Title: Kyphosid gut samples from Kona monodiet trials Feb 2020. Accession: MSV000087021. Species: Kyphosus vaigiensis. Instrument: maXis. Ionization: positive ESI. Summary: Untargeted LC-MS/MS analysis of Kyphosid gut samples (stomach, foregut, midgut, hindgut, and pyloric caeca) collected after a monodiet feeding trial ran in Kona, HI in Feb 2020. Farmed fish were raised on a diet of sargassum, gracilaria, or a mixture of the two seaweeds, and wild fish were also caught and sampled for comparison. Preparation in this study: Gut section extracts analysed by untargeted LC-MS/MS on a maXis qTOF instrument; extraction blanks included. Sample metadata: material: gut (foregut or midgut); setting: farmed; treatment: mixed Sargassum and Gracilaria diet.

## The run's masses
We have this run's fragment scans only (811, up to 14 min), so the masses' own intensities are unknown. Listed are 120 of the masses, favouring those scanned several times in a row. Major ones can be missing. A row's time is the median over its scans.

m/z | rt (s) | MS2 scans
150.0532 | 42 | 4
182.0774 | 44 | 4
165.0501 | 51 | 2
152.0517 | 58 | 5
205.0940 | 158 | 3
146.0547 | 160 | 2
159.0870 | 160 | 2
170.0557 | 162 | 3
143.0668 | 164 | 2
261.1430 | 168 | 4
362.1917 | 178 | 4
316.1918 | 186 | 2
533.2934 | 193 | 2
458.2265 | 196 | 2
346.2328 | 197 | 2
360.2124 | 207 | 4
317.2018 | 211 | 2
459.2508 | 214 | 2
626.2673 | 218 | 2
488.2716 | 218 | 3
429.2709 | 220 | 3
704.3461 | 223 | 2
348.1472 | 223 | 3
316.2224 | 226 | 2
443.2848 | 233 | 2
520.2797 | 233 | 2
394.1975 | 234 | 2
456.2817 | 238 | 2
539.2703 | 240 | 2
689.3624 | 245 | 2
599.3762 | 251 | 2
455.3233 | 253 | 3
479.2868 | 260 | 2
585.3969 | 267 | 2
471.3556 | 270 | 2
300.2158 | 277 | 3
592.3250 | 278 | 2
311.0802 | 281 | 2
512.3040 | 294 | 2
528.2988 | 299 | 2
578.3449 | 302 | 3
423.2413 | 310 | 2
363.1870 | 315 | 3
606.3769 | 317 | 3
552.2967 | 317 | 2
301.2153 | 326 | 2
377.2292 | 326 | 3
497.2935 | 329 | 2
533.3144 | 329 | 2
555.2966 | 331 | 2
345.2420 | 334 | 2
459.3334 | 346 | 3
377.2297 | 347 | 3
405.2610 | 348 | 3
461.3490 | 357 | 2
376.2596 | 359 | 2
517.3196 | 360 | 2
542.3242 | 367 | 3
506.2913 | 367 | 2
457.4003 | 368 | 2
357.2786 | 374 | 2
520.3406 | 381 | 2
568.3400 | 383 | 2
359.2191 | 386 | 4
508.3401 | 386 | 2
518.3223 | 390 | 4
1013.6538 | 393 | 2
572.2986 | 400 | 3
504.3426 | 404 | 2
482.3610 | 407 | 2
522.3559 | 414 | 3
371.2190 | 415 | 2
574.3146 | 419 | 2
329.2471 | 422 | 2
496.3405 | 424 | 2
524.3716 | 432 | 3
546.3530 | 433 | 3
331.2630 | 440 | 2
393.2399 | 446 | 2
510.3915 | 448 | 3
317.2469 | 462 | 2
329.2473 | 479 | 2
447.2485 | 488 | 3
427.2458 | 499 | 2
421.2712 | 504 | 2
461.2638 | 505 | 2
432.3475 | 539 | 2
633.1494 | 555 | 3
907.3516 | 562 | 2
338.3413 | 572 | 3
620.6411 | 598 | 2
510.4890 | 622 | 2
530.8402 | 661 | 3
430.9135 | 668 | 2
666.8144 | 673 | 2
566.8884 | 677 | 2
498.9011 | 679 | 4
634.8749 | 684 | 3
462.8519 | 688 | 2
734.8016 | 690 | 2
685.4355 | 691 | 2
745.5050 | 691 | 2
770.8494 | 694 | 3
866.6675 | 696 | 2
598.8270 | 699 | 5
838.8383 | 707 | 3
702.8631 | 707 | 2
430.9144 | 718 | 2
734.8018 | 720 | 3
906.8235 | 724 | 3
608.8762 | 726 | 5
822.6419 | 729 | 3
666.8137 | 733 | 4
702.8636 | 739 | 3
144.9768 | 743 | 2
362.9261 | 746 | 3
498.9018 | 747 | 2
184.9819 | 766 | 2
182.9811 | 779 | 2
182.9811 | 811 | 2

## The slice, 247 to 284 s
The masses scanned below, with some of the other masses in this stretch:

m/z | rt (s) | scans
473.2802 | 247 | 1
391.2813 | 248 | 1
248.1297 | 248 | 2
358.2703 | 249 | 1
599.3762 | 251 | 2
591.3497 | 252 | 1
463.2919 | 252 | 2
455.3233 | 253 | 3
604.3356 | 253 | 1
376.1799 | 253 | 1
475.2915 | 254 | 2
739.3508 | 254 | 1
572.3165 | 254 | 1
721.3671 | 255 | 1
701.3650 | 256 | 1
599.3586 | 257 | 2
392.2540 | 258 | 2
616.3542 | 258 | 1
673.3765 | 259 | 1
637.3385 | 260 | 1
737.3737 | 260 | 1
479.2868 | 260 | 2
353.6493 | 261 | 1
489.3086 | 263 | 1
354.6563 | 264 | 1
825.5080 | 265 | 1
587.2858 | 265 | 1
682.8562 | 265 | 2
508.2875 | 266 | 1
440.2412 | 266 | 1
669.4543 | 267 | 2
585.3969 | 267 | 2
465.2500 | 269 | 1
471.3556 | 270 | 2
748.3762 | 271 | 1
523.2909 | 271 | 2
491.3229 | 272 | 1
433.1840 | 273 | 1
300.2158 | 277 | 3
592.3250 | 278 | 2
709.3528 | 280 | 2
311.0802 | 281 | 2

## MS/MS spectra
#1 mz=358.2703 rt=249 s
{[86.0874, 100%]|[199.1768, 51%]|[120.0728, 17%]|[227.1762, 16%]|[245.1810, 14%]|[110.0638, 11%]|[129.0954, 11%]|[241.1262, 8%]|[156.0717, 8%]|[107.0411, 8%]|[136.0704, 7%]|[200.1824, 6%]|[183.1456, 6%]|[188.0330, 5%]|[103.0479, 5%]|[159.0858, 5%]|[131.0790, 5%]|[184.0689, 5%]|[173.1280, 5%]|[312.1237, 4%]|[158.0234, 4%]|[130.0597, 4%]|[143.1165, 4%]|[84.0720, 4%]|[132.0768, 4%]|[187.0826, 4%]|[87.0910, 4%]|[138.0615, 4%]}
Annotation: Composition C18H36N3O4+; not identified further. This scan alone may not settle the call. Some main peaks are unassigned, so the spectrum may be mixed.

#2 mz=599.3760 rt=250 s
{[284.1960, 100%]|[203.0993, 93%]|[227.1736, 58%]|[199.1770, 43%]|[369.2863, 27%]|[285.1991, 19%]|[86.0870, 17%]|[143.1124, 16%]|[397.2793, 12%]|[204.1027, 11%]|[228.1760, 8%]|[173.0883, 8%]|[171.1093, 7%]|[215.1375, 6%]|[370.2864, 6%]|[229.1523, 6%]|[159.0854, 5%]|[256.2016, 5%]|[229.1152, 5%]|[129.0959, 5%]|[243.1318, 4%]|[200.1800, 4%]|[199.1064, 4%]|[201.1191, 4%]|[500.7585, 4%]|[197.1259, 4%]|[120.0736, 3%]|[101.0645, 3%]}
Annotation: Ion C28H51N6O8+, likely [M+H]+ of C28H50N6O8; structure open.

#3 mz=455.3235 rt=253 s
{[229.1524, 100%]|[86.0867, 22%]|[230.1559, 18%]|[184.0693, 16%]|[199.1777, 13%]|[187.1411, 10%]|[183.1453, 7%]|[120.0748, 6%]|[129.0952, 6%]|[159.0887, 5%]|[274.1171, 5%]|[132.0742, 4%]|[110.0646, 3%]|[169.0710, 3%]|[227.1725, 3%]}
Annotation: Ion C23H43N4O5+, likely [M+H]+ of C23H42N4O5; structure open. Some main peaks are unassigned, so the spectrum may be mixed.

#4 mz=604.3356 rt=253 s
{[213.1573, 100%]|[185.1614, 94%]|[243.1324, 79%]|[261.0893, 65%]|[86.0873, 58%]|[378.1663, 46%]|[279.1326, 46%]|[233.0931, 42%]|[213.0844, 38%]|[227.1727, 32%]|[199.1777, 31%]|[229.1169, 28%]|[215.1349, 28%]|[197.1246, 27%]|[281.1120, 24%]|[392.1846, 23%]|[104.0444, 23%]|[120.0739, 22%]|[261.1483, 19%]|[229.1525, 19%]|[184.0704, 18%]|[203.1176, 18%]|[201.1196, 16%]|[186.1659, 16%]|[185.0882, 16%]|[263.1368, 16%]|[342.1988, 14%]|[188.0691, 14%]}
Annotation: Ion C27H50N5O8S+, likely [M+H]+ of C27H49N5O8S; structure open.
Fragment ions:
  188.0691 C9H8N4O+•
  197.1246 C5H17N4O4+
  203.1176 C12H15N2O+
  229.1169 C8H15N5O3+•
  233.0931 C12H13N2O3+
  243.1324 C9H17N5O3+•
  261.1483 C16H21O3+
  342.1988 C11H28N5O7+
  378.1663 C10H28N5O8S+
  392.1846 C16H30N3O6S+

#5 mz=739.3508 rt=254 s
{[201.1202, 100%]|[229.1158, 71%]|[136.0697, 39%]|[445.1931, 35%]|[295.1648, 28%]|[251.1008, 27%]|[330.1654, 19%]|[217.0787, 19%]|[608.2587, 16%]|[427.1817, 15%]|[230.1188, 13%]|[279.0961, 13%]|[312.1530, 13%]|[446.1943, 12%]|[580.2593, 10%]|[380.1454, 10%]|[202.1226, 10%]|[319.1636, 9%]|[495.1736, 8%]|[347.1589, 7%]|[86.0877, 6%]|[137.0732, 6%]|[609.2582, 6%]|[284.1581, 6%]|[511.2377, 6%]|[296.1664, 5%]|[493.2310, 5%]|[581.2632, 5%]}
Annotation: Ion C33H51N6O13+, likely [M+H]+ of C33H50N6O13; structure open. Likely class: Polypeptides.
Fragment ions:
  229.1158 C8H15N5O3+•
  295.1648 C15H23N2O4+
  330.1654 C14H24N3O6+
  495.1736 C21H27N4O10+
  580.2593 C26H38N5O10+ loss of C7H13NO3
  609.2582 C31H37N4O9+

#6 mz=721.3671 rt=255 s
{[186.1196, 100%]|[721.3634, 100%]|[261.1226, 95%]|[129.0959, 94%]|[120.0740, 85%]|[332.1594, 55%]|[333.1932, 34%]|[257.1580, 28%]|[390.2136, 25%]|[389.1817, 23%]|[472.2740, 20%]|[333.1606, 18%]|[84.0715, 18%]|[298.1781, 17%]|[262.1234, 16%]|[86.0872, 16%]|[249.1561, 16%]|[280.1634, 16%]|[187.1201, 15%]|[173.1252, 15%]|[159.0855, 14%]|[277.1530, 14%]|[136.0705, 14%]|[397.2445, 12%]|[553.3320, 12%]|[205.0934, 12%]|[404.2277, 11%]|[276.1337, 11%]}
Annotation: Tentative composition C36H49N8O8+. This scan alone may not settle the call.
Fragment ions:
  257.1580 C6H21N6O5+
  261.1226 C14H17N2O3+
  276.1337 C14H18N3O3+
  277.1530 C11H17N8O+
  298.1781 C15H20N7+
  333.1932 C17H25N4O3+
  472.2740 C33H34N3+
  721.3634 C36H49N8O8+ precursor

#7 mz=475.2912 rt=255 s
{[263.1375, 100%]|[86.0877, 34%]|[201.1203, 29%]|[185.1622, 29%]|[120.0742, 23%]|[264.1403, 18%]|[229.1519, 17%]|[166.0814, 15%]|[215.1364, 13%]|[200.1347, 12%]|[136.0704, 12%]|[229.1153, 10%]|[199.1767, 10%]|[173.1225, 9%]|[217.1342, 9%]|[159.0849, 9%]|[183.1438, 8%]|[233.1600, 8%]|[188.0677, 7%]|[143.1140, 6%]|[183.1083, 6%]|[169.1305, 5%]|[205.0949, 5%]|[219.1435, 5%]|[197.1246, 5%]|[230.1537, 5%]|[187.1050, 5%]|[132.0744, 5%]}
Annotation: Composition C25H39N4O5+; not identified further. This scan alone may not settle the call. Some main peaks are unassigned, so the spectrum may be mixed.

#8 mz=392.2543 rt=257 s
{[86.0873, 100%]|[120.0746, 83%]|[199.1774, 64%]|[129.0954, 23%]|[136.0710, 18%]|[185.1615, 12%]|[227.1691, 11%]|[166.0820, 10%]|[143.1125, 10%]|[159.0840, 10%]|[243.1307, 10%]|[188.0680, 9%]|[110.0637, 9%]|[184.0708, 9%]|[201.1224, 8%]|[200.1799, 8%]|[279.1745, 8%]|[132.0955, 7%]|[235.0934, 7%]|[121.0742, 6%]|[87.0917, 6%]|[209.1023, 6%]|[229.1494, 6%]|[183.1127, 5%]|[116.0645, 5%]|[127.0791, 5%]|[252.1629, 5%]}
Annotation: Composition C21H34N3O4+; not identified further. This scan alone may not settle the call. Some main peaks are unassigned, so the spectrum may be mixed.

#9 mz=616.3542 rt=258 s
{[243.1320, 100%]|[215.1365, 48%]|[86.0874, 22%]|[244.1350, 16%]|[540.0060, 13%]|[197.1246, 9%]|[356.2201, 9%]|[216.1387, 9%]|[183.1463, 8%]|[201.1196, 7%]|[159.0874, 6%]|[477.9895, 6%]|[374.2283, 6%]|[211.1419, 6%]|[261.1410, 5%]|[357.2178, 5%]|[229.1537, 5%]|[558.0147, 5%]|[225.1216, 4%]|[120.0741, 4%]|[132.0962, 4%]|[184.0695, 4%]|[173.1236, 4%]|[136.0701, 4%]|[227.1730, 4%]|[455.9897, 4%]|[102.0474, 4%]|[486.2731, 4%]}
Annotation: Ion C28H50N5O10+, likely [M+H]+ of C28H49N5O10; structure open. This scan alone may not settle the call.
Fragment ions:
  159.0874 C5H11N4O2+
  197.1246 C5H17N4O4+
  243.1320 C9H17N5O3+•
  374.2283 C17H32N3O6+

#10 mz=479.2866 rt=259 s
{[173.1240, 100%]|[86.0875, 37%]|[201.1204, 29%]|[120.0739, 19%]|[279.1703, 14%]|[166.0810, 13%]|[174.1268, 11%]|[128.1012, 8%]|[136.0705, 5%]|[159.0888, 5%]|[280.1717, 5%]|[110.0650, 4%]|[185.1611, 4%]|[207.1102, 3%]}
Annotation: Tentative composition C24H39N4O6+.

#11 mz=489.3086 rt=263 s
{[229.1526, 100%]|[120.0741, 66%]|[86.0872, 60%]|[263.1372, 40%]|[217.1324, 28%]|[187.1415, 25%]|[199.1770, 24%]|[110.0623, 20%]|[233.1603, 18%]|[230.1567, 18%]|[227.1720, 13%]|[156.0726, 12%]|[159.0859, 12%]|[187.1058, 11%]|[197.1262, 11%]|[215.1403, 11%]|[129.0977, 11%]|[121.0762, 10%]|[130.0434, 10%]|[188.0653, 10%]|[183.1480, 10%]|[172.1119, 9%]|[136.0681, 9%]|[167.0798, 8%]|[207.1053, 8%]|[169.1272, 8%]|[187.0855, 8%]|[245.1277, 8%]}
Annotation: Tentative composition C26H41N4O5+. This scan alone may not settle the call.

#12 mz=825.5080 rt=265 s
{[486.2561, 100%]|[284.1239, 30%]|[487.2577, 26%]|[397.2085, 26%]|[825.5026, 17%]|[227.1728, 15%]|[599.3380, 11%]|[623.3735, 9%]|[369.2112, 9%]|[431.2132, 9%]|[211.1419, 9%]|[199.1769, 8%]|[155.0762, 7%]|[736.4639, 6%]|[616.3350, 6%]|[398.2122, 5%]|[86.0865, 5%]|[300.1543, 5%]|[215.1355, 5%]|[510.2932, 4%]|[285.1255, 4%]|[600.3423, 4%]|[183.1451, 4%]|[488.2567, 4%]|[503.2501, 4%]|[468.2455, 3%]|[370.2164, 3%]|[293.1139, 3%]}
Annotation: Tentative composition C39H69N8O11+.
Fragment ions:
  227.1728 C8H19N8+
  486.2561 C21H36N5O8+
  825.5026 C39H69N8O11+ precursor

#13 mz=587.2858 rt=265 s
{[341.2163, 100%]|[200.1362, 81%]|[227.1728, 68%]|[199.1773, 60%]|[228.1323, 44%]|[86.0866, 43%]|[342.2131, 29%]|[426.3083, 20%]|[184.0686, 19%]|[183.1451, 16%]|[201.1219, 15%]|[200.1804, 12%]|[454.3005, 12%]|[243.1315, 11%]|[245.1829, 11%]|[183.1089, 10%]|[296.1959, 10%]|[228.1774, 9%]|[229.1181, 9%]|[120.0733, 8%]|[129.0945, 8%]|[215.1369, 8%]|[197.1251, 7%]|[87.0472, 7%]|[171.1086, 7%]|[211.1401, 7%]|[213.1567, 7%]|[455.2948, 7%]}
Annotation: Tentative composition C33H39N4O6+. This scan alone may not settle the call. Some main peaks are unassigned, so the spectrum may be mixed.

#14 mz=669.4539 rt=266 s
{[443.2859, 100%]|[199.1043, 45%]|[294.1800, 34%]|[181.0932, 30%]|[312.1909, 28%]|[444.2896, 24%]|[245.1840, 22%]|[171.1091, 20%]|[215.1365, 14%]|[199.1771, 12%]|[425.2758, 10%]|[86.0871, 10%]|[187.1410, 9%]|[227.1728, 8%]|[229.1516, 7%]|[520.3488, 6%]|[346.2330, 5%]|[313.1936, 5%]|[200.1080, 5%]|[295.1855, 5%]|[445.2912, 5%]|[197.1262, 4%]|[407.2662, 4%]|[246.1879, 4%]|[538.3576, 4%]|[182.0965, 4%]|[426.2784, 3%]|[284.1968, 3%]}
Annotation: Ion C33H61N6O8+, likely [M+H]+ of C33H60N6O8; structure open.
Fragment ions:
  181.0932 C4H13N4O4+
  199.1043 C4H15N4O5+
  312.1909 C15H26N3O4+
  346.2330 C16H32N3O5+
  425.2758 C21H37N4O5+
  443.2859 C21H39N4O6+
  520.3488 C27H46N5O5+ loss of C6H15NO3

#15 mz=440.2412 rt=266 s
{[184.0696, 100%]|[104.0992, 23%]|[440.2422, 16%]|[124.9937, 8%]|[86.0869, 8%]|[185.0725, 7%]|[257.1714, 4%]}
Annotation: Tentative composition C19H39NO8P+. This scan alone may not settle the call.

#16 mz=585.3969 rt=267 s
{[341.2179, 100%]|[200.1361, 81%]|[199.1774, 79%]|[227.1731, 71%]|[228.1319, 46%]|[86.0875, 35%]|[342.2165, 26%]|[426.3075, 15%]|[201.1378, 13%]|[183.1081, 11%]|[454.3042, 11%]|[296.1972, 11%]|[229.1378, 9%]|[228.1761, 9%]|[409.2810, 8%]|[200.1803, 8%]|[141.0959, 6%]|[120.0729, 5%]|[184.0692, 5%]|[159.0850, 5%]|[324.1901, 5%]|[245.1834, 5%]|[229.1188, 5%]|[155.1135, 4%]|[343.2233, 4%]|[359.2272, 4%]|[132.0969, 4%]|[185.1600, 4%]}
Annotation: Ion C28H53N6O7+, likely [M+H]+ of C28H52N6O7; structure open.
Fragment ions:
  183.1081 C4H15N4O4+
  228.1319 C8H16N6O2+•
  296.1972 C15H26N3O3+
  341.2179 C16H29N4O4+
  342.2165 C17H30N2O5+•
  359.2272 C16H31N4O5+
  409.2810 C21H37N4O4+ loss of C7H16N2O3
  426.3075 C21H40N5O4+ loss of C7H13NO3

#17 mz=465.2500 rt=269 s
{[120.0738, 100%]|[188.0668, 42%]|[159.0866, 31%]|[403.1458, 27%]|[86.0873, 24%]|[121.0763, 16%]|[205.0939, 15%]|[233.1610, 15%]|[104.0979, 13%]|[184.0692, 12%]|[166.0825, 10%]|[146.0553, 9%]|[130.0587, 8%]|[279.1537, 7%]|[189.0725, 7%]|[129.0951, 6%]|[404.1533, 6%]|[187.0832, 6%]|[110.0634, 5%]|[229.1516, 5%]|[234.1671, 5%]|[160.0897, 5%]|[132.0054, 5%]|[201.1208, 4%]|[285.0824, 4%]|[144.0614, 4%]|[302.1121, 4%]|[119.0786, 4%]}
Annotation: Tentative composition C26H33N4O4+. Some main peaks are unassigned, so the spectrum may be mixed.

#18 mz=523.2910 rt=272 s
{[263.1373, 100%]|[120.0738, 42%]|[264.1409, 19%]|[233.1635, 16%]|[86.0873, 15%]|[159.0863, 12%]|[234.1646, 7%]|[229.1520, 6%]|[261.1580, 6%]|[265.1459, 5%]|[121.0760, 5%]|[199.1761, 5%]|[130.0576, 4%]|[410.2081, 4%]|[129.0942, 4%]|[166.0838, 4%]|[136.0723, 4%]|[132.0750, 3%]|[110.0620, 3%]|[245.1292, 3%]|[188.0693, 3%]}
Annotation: Composition C29H39N4O5+; not identified further. This scan alone may not settle the call.

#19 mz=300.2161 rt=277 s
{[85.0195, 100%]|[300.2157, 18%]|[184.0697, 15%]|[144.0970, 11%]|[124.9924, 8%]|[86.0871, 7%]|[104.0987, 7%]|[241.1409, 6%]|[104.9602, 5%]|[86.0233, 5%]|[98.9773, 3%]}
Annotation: Tentative composition C16H30NO4+. This scan alone may not settle the call. Some main peaks are unassigned, so the spectrum may be mixed.

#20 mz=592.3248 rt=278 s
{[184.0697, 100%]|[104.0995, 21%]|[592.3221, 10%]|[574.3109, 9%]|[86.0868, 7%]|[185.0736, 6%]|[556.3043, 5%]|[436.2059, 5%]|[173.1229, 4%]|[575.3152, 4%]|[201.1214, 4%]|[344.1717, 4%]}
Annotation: Tentative composition C28H51NO10P+.

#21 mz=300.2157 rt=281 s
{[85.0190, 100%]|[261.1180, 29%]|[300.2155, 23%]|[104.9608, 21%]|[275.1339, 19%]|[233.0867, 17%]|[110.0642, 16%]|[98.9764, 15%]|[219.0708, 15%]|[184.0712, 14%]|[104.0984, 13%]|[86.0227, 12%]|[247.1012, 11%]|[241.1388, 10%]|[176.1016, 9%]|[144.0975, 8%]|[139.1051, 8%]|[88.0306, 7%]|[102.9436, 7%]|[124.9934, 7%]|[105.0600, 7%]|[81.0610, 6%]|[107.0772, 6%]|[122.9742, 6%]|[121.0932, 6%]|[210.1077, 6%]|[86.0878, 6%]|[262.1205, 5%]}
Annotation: Tentative composition C16H30NO4+. This scan alone may not settle the call. Some main peaks are unassigned, so the spectrum may be mixed.

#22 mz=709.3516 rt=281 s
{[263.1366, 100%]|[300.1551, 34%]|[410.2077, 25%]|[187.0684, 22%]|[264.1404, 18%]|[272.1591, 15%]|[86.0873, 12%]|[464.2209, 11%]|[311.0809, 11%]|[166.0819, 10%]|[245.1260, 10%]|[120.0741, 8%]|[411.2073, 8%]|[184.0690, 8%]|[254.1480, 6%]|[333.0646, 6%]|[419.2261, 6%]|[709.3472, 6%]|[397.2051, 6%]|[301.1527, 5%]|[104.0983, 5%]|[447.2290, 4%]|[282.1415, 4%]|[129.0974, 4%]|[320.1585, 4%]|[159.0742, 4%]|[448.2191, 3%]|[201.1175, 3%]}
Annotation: Ion C36H49N6O9+, likely [M+H]+ of C36H48N6O9; structure open.
Fragment ions:
  166.0819 C4H12N3O4+
  300.1551 C13H22N3O5+
  311.0809 C20H11N2O2+
  397.2051 C13H29N6O8+
  410.2077 C23H28N3O4+
  447.2290 C27H31N2O4+

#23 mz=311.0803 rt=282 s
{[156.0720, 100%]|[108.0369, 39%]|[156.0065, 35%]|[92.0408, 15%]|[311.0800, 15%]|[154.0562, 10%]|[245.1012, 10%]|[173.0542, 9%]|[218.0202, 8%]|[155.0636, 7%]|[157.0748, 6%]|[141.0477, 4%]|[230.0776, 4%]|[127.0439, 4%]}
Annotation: [M+H]+ of C12H14N4O4S; probably Sulfadimethoxine, COc1cc(NS(=O)(=O)c2ccc(N)cc2)nc(OC)n1 or a near isomer.
Ranked candidates for C12H14N4O4S [M+H]+:
  Sulfadimethoxine, COc1cc(NS(=O)(=O)c2ccc(N)cc2)nc(OC)n1, p=0.24
  Sulfadoxine, COc1ncnc(NS(=O)(=O)c2ccc(N)cc2)c1OC, p=0.11
  sulphamoprine, COc1cc(OC)nc(NS(=O)(=O)c2ccc(N)cc2)n1, p=0.03
  something else, p=0.62
Fragment ions:
  141.0477 C6H9N2S+ loss of C6H6N2O4
  154.0562 C7H10N2S+•
  155.0636 C7H11N2S+ loss of C5H4N2O4
  311.0800 C12H15N4O4S+ precursor

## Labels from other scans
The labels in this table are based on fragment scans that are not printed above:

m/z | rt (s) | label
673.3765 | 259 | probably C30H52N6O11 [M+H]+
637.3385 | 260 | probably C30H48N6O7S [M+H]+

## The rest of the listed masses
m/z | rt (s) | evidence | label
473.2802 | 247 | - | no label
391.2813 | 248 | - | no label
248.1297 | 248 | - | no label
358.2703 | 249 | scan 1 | probably C18H36N3O4+ (the spectrum may be mixed)
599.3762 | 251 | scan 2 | probably C28H50N6O8 [M+H]+
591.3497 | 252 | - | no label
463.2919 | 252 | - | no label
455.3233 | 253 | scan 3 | probably C23H42N4O5 [M+H]+ (the spectrum may be mixed)
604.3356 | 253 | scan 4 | probably C27H49N5O8S [M+H]+
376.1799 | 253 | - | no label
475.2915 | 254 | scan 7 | probably C25H39N4O5+ (the spectrum may be mixed)
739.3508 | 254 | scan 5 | probably C33H50N6O13 [M+H]+
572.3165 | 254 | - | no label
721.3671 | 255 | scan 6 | tentatively C36H49N8O8+
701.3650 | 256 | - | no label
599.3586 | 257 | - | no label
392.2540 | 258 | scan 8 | probably C21H34N3O4+ (the spectrum may be mixed)
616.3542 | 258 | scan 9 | probably C28H49N5O10 [M+H]+
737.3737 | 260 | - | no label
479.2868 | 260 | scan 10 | tentatively C24H39N4O6+
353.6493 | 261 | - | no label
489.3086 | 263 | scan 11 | tentatively C26H41N4O5+
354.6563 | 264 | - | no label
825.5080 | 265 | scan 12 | tentatively C39H69N8O11+
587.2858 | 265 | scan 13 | tentatively C33H39N4O6+ (the spectrum may be mixed)
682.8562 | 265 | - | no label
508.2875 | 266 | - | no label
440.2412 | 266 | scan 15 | tentatively C19H39NO8P+
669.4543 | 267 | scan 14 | probably C33H60N6O8 [M+H]+
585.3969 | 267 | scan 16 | probably C28H52N6O7 [M+H]+
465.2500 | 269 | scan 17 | tentatively C26H33N4O4+ (the spectrum may be mixed)
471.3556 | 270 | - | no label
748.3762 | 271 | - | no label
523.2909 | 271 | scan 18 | probably C29H39N4O5+
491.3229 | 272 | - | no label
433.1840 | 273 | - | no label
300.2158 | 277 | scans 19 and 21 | tentatively C16H30NO4+ (the spectrum may be mixed)
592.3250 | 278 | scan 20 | tentatively C28H51NO10P+
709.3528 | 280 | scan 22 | probably C36H48N6O9 [M+H]+
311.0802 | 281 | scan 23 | likely Sulfadimethoxine or an isomer, C12H14N4O4S [M+H]+, often an added standard